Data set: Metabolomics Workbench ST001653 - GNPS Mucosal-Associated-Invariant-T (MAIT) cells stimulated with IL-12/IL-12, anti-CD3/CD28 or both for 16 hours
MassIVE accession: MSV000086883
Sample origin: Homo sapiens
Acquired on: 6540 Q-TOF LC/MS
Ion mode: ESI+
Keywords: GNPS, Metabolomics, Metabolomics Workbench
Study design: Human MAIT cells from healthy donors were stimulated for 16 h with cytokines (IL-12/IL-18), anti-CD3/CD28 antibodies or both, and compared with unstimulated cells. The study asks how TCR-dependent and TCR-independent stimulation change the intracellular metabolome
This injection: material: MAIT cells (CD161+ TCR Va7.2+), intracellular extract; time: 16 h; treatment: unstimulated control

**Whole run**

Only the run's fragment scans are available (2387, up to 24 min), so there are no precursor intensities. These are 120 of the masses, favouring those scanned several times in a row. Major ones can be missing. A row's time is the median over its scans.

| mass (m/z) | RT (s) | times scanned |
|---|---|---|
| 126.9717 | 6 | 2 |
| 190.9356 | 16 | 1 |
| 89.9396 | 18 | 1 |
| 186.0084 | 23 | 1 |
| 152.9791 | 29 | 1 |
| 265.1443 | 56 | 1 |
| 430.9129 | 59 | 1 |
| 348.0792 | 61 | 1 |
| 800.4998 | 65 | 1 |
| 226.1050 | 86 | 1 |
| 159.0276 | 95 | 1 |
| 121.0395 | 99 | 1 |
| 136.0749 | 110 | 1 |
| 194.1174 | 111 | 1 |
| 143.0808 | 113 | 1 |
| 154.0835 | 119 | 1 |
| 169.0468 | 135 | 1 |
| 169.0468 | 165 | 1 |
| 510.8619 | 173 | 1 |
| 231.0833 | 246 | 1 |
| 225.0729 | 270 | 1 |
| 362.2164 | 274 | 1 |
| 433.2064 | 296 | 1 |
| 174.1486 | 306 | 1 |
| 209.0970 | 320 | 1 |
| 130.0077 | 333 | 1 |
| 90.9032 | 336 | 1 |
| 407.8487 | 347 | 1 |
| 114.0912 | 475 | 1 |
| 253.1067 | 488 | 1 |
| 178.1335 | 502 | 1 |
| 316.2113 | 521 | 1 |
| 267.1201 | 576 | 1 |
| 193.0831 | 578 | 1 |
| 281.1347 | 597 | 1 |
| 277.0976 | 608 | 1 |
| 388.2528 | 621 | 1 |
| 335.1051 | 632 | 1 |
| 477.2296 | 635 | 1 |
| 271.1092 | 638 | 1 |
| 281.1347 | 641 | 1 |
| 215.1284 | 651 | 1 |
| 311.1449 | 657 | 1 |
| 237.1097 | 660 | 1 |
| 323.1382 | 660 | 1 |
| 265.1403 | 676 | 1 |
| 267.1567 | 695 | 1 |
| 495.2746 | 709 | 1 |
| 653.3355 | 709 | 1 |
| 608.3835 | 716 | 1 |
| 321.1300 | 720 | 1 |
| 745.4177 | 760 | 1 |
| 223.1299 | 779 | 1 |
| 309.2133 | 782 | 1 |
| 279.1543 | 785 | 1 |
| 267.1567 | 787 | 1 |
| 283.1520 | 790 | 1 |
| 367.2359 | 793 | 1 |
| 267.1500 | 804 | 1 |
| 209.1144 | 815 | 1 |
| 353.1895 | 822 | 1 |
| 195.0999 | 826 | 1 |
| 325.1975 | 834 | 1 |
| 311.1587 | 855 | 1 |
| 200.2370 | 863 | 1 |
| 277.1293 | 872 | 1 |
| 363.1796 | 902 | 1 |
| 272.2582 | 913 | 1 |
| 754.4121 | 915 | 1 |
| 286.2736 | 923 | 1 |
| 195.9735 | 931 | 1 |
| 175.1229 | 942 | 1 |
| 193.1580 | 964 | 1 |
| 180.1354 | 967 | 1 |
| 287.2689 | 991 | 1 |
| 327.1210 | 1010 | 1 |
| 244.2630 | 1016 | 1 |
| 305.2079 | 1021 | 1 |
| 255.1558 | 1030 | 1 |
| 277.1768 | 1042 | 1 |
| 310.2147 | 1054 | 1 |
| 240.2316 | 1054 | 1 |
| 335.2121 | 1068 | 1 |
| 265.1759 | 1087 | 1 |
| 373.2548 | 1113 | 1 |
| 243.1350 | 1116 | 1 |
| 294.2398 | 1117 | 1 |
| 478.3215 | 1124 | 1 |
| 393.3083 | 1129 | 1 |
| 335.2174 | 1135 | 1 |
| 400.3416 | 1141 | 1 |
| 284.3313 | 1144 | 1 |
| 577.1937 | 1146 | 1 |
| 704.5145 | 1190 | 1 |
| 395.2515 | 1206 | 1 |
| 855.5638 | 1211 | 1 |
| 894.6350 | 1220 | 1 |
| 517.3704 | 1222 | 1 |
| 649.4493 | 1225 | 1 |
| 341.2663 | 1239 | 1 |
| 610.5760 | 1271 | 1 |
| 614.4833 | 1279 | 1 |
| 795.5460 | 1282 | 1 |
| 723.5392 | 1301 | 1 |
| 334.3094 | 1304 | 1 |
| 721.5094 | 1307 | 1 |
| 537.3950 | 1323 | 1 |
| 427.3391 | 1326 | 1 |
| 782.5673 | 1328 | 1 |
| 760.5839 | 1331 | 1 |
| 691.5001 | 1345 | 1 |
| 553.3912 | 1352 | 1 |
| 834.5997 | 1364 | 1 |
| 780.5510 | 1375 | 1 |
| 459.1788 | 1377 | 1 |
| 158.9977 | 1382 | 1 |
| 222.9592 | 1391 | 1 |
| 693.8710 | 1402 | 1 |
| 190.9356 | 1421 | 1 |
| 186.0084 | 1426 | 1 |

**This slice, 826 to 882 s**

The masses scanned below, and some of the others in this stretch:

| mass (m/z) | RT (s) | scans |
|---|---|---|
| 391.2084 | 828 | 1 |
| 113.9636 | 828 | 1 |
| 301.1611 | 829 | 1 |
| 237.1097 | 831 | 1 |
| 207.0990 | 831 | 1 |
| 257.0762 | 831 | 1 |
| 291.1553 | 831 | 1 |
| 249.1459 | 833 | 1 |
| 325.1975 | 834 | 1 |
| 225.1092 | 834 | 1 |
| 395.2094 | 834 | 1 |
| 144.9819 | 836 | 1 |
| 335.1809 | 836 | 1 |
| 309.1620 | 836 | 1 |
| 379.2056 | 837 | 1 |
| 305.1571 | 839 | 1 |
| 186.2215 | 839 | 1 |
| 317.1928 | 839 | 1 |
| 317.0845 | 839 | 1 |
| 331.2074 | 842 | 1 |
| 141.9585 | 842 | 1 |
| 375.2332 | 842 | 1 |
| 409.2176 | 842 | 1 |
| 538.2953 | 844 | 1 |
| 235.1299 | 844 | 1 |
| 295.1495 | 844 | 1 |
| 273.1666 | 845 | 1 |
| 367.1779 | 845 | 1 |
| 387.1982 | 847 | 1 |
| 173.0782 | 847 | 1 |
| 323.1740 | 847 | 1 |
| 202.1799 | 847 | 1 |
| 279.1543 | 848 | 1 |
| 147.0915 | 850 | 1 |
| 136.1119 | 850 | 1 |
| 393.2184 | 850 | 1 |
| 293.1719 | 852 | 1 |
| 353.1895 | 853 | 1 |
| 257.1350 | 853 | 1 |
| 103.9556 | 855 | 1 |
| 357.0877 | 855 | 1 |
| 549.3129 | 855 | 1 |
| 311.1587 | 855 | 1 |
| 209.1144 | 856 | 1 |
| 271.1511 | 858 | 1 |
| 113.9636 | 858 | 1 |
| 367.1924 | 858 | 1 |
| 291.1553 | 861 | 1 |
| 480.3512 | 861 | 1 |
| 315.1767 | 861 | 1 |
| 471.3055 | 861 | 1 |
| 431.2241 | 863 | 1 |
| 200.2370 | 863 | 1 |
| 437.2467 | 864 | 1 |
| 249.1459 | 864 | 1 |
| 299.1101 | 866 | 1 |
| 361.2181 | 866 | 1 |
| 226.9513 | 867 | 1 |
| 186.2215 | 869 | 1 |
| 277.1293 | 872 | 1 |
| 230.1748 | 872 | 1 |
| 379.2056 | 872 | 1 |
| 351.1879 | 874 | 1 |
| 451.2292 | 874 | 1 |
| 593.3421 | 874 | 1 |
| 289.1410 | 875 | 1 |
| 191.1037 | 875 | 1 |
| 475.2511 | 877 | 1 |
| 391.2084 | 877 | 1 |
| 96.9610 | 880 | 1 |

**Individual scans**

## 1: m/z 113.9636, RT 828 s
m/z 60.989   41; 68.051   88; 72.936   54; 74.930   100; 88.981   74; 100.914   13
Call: Likely inorganic or metal-containing ion. Confidence 0.65.

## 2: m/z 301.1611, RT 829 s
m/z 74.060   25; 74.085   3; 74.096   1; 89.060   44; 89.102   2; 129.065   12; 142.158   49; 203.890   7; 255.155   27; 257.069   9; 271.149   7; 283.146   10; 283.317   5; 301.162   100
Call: Mass differences fit CH2O2 to 255.155.

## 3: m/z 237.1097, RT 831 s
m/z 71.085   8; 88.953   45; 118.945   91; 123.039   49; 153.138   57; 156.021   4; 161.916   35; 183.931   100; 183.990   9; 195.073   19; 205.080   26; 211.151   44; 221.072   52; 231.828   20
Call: Tentative composition C11H18NaO4+. This scan alone may not settle the call. Some main peaks are unassigned, so the spectrum may be mixed.

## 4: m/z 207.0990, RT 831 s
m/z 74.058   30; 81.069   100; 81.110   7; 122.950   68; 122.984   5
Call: Tentative composition C10H16NaO3+. This ion alone may not settle the call. Confidence 0.65.
Fragment ions: 81.069 = C6H9+

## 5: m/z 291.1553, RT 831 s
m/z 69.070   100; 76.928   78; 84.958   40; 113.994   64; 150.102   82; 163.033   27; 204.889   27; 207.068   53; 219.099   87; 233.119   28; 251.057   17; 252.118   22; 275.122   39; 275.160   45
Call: Unknown.

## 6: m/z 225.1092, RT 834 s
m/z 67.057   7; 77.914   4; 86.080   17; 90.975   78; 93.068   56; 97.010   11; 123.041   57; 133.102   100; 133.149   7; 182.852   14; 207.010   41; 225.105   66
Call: Mass differences fit C5H8O4 to 93.068.

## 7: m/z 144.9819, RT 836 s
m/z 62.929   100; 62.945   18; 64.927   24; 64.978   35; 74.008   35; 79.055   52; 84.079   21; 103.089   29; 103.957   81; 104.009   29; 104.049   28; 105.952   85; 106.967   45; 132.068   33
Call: Likely inorganic or metal-containing ion. Confidence 0.80.

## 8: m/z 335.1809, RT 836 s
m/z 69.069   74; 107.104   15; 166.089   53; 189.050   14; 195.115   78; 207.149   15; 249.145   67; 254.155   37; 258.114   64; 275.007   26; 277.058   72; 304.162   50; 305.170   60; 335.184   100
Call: Mass differences fit CH2O to 305.170.

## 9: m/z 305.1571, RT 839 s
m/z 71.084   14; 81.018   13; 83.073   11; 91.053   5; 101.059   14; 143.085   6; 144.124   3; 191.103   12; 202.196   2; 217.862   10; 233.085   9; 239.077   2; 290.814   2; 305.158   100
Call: Unassigned.

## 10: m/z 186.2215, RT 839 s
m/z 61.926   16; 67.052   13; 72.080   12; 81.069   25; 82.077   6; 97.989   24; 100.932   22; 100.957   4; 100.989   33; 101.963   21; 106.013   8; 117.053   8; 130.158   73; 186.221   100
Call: Tentative composition C12H28N+.

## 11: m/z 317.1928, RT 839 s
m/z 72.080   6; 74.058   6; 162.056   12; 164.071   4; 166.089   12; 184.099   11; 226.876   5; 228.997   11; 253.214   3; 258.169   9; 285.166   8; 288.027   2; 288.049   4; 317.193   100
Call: Mass differences fit CH4O to 285.166.

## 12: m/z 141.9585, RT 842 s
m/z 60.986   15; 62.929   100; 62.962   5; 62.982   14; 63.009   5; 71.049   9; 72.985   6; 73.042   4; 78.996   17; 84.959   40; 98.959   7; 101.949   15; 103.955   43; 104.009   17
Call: Likely inorganic or metal-containing ion. Confidence 0.80.

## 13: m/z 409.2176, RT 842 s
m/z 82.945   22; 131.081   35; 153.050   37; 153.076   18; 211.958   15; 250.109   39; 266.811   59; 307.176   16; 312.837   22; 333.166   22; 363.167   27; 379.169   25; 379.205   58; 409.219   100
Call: Mass differences fit CH2O to 379.205.

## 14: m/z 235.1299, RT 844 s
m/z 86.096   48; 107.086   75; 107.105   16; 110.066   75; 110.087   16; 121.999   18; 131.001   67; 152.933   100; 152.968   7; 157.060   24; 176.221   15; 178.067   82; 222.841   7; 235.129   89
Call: No annotation.

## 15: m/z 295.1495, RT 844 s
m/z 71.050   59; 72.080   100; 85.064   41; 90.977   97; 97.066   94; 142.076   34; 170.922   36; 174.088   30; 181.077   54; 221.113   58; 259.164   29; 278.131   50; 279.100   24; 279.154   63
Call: Unknown.

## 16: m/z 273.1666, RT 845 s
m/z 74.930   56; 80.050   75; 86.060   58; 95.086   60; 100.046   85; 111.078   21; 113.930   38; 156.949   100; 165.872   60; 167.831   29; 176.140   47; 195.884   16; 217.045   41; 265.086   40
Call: No annotation.

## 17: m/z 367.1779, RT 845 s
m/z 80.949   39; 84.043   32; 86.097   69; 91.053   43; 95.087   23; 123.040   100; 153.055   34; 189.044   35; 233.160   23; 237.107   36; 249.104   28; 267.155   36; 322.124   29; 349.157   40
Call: Unassigned.

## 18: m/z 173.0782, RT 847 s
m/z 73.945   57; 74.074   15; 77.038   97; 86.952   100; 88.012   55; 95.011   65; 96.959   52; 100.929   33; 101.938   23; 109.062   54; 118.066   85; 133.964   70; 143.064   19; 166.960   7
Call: Mass differences fit CH2O2 + H2O to 109.062.

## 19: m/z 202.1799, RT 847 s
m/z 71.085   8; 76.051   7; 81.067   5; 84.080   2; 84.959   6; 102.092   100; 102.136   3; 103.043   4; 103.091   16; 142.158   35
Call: C11H24NO2+; most likely C11H23NO2 as [M+H]+. No structure assigned. Confidence 0.74.
Chance of each structure for C11H23NO2 [M+H]+: 4-Hydroxy-1-(2-hydroxyethyl)-2,2,6,6-tetramethylpiperidine, CC1(C)CC(O)CC(C)(C)N1CCO 0.24; something else 0.76
Fragment ions: 142.158 = C9H20N+ (loss of C2H4O2); 102.092 = C5H12NO+; 71.085 = C5H11+

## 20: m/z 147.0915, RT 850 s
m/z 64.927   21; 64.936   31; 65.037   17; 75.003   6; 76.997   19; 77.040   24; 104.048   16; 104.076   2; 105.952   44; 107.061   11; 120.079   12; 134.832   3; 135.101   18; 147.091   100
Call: Tentative composition C9H11N2+. Some main peaks are unassigned, so the spectrum may be mixed.

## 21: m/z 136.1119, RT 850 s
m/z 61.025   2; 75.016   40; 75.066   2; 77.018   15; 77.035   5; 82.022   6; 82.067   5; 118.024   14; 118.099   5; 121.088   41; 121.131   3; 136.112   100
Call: Ion formula C9H14N+; adduct and structure open.

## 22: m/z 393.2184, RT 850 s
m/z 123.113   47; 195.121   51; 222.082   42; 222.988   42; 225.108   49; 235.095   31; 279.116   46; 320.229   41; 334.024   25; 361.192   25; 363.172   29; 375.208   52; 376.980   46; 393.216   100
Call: Mass differences fit H2O to 375.208, CH4O to 361.192.

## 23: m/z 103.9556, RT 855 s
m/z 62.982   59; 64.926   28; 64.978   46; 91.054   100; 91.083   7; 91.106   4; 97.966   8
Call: Likely inorganic or metal-containing ion. Confidence 0.80.

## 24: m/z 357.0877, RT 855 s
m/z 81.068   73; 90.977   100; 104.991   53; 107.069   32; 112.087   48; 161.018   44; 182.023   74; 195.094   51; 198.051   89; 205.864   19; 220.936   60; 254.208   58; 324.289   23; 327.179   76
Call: Tentative composition C16H18N2NaO4S+.

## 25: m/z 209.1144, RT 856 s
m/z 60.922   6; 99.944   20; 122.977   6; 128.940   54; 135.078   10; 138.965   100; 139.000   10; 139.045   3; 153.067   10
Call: Tentative composition C10H18NaO3+. Possibly formed in the source. Some main peaks are unassigned, so the spectrum may be mixed.

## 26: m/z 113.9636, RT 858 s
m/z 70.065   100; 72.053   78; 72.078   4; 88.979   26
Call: Likely inorganic or metal-containing ion. This scan alone may not settle the call. Confidence 0.76.

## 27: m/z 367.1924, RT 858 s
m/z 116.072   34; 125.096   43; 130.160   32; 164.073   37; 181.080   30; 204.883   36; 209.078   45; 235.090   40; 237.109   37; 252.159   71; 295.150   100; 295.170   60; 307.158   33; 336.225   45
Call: Not annotated.

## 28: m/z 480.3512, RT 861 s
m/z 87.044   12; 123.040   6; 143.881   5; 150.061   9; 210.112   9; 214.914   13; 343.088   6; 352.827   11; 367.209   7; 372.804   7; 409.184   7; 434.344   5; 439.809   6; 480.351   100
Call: Mass differences fit CH2O2 to 434.344.

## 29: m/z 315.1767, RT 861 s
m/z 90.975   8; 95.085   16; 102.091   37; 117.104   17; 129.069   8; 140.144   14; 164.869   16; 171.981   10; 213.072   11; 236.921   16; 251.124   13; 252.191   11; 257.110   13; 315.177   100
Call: No confident match or formula.

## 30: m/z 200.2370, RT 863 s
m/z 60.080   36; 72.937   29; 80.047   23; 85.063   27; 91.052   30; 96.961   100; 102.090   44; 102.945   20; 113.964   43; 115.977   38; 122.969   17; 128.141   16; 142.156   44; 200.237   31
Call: Tentative composition C13H30N+. Some main peaks are unassigned, so the spectrum may be mixed.

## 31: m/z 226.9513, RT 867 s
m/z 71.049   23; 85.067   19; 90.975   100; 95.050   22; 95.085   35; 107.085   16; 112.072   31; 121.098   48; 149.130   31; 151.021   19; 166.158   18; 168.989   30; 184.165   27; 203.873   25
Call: No annotation.

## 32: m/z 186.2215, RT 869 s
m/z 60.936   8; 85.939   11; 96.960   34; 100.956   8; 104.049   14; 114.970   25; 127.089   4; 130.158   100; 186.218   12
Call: Ion formula C12H28N+; adduct and structure open. Confidence 0.99.
Fragment ions: 130.158 = C8H20N+ (loss of C4H8)

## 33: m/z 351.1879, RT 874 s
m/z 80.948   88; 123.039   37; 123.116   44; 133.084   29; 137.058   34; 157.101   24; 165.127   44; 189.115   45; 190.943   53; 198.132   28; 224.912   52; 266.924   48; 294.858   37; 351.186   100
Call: No confident match or formula.

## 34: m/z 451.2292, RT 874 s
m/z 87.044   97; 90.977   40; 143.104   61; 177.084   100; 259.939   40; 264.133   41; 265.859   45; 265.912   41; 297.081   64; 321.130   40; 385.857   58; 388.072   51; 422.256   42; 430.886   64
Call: Unknown.

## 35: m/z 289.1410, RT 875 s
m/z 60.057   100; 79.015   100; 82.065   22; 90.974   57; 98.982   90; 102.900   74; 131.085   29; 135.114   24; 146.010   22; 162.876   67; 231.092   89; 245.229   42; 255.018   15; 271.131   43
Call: Tentative composition C15H22NaO4+. Some main peaks are unassigned, so the spectrum may be mixed.

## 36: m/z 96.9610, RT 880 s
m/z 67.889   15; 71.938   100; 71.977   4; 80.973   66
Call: Likely inorganic or metal-containing ion. Confidence 0.65.

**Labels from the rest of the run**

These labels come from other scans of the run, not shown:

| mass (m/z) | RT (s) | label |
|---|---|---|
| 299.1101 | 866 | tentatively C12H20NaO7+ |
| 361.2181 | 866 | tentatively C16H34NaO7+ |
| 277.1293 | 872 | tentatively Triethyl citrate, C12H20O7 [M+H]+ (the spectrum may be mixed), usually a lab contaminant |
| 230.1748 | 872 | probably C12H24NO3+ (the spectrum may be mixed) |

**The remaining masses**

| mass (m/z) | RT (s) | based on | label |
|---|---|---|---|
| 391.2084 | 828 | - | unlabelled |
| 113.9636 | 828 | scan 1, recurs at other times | probably an inorganic or metal-containing ion (perhaps background, or a peak's tail) |
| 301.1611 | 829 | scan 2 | unlabelled |
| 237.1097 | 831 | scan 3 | tentatively C11H18NaO4+ (the spectrum may be mixed) |
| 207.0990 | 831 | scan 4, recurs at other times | tentatively C10H16NaO3+ (perhaps background, or a peak's tail) |
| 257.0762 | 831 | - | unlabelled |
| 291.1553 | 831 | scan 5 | unlabelled |
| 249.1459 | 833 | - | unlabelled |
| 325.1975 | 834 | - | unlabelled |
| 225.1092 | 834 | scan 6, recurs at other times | unlabelled (perhaps background, or a peak's tail) |
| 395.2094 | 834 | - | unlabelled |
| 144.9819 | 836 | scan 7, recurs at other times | probably an inorganic or metal-containing ion (perhaps background, or a peak's tail) |
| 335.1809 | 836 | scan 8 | unlabelled |
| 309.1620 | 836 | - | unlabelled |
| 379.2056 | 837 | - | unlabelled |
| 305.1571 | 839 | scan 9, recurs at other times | unlabelled (perhaps background, or a peak's tail) |
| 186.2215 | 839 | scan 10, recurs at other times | tentatively C12H28N+ (perhaps background, or a peak's tail) |
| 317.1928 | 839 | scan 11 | unlabelled |
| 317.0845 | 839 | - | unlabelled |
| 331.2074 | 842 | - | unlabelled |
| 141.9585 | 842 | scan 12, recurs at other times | probably an inorganic or metal-containing ion (perhaps background, or a peak's tail) |
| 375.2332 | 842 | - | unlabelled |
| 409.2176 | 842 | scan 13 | unlabelled |
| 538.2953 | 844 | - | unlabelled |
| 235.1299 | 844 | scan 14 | unlabelled |
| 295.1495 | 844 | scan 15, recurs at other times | unlabelled (perhaps background, or a peak's tail) |
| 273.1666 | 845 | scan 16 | unlabelled |
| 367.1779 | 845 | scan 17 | unlabelled |
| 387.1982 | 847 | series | probably a PEG-type polymer or detergent, one of a series 44.026 Da apart in neutral mass |
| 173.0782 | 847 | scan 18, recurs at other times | unlabelled (perhaps background, or a peak's tail) |
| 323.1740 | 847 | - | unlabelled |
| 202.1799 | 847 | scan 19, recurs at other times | probably C11H23NO2 [M+H]+ (perhaps background, or a peak's tail) |
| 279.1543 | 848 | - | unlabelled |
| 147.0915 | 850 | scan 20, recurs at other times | tentatively C9H11N2+ (the spectrum may be mixed) (perhaps background, or a peak's tail) |
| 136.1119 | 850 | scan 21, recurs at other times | probably C9H14N+ (perhaps background, or a peak's tail) |
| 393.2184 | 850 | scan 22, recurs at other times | unlabelled (perhaps background, or a peak's tail) |
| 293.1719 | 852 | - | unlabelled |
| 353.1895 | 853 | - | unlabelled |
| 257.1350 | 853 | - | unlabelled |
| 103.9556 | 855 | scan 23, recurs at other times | probably an inorganic or metal-containing ion (perhaps background, or a peak's tail) |
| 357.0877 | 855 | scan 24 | tentatively C16H18N2NaO4S+ |
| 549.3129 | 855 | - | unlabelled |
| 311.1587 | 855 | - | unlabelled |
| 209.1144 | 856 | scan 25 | tentatively C10H18NaO3+ (the spectrum may be mixed) |
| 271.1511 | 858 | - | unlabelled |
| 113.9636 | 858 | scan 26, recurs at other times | probably an inorganic or metal-containing ion (perhaps background, or a peak's tail) |
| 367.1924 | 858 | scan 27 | unlabelled |
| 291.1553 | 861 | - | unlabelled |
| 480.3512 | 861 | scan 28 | unlabelled |
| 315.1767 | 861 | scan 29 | unlabelled |
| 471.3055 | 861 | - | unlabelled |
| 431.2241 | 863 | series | probably a PEG-type polymer or detergent, one of a series 44.026 Da apart in neutral mass |
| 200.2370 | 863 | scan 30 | tentatively C13H30N+ (the spectrum may be mixed) |
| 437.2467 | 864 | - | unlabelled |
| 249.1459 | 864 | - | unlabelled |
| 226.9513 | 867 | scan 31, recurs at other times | unlabelled (perhaps background, or a peak's tail) |
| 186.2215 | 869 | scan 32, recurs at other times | C12H28N+ (perhaps background, or a peak's tail) |
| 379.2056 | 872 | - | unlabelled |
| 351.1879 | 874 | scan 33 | unlabelled |
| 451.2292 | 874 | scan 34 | unlabelled |
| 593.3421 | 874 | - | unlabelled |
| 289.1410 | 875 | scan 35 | tentatively C15H22NaO4+ (the spectrum may be mixed) |
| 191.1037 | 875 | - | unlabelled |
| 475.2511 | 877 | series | probably a PEG-type polymer or detergent, one of a series 44.026 Da apart in neutral mass |
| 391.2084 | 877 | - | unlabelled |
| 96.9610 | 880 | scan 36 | probably an inorganic or metal-containing ion |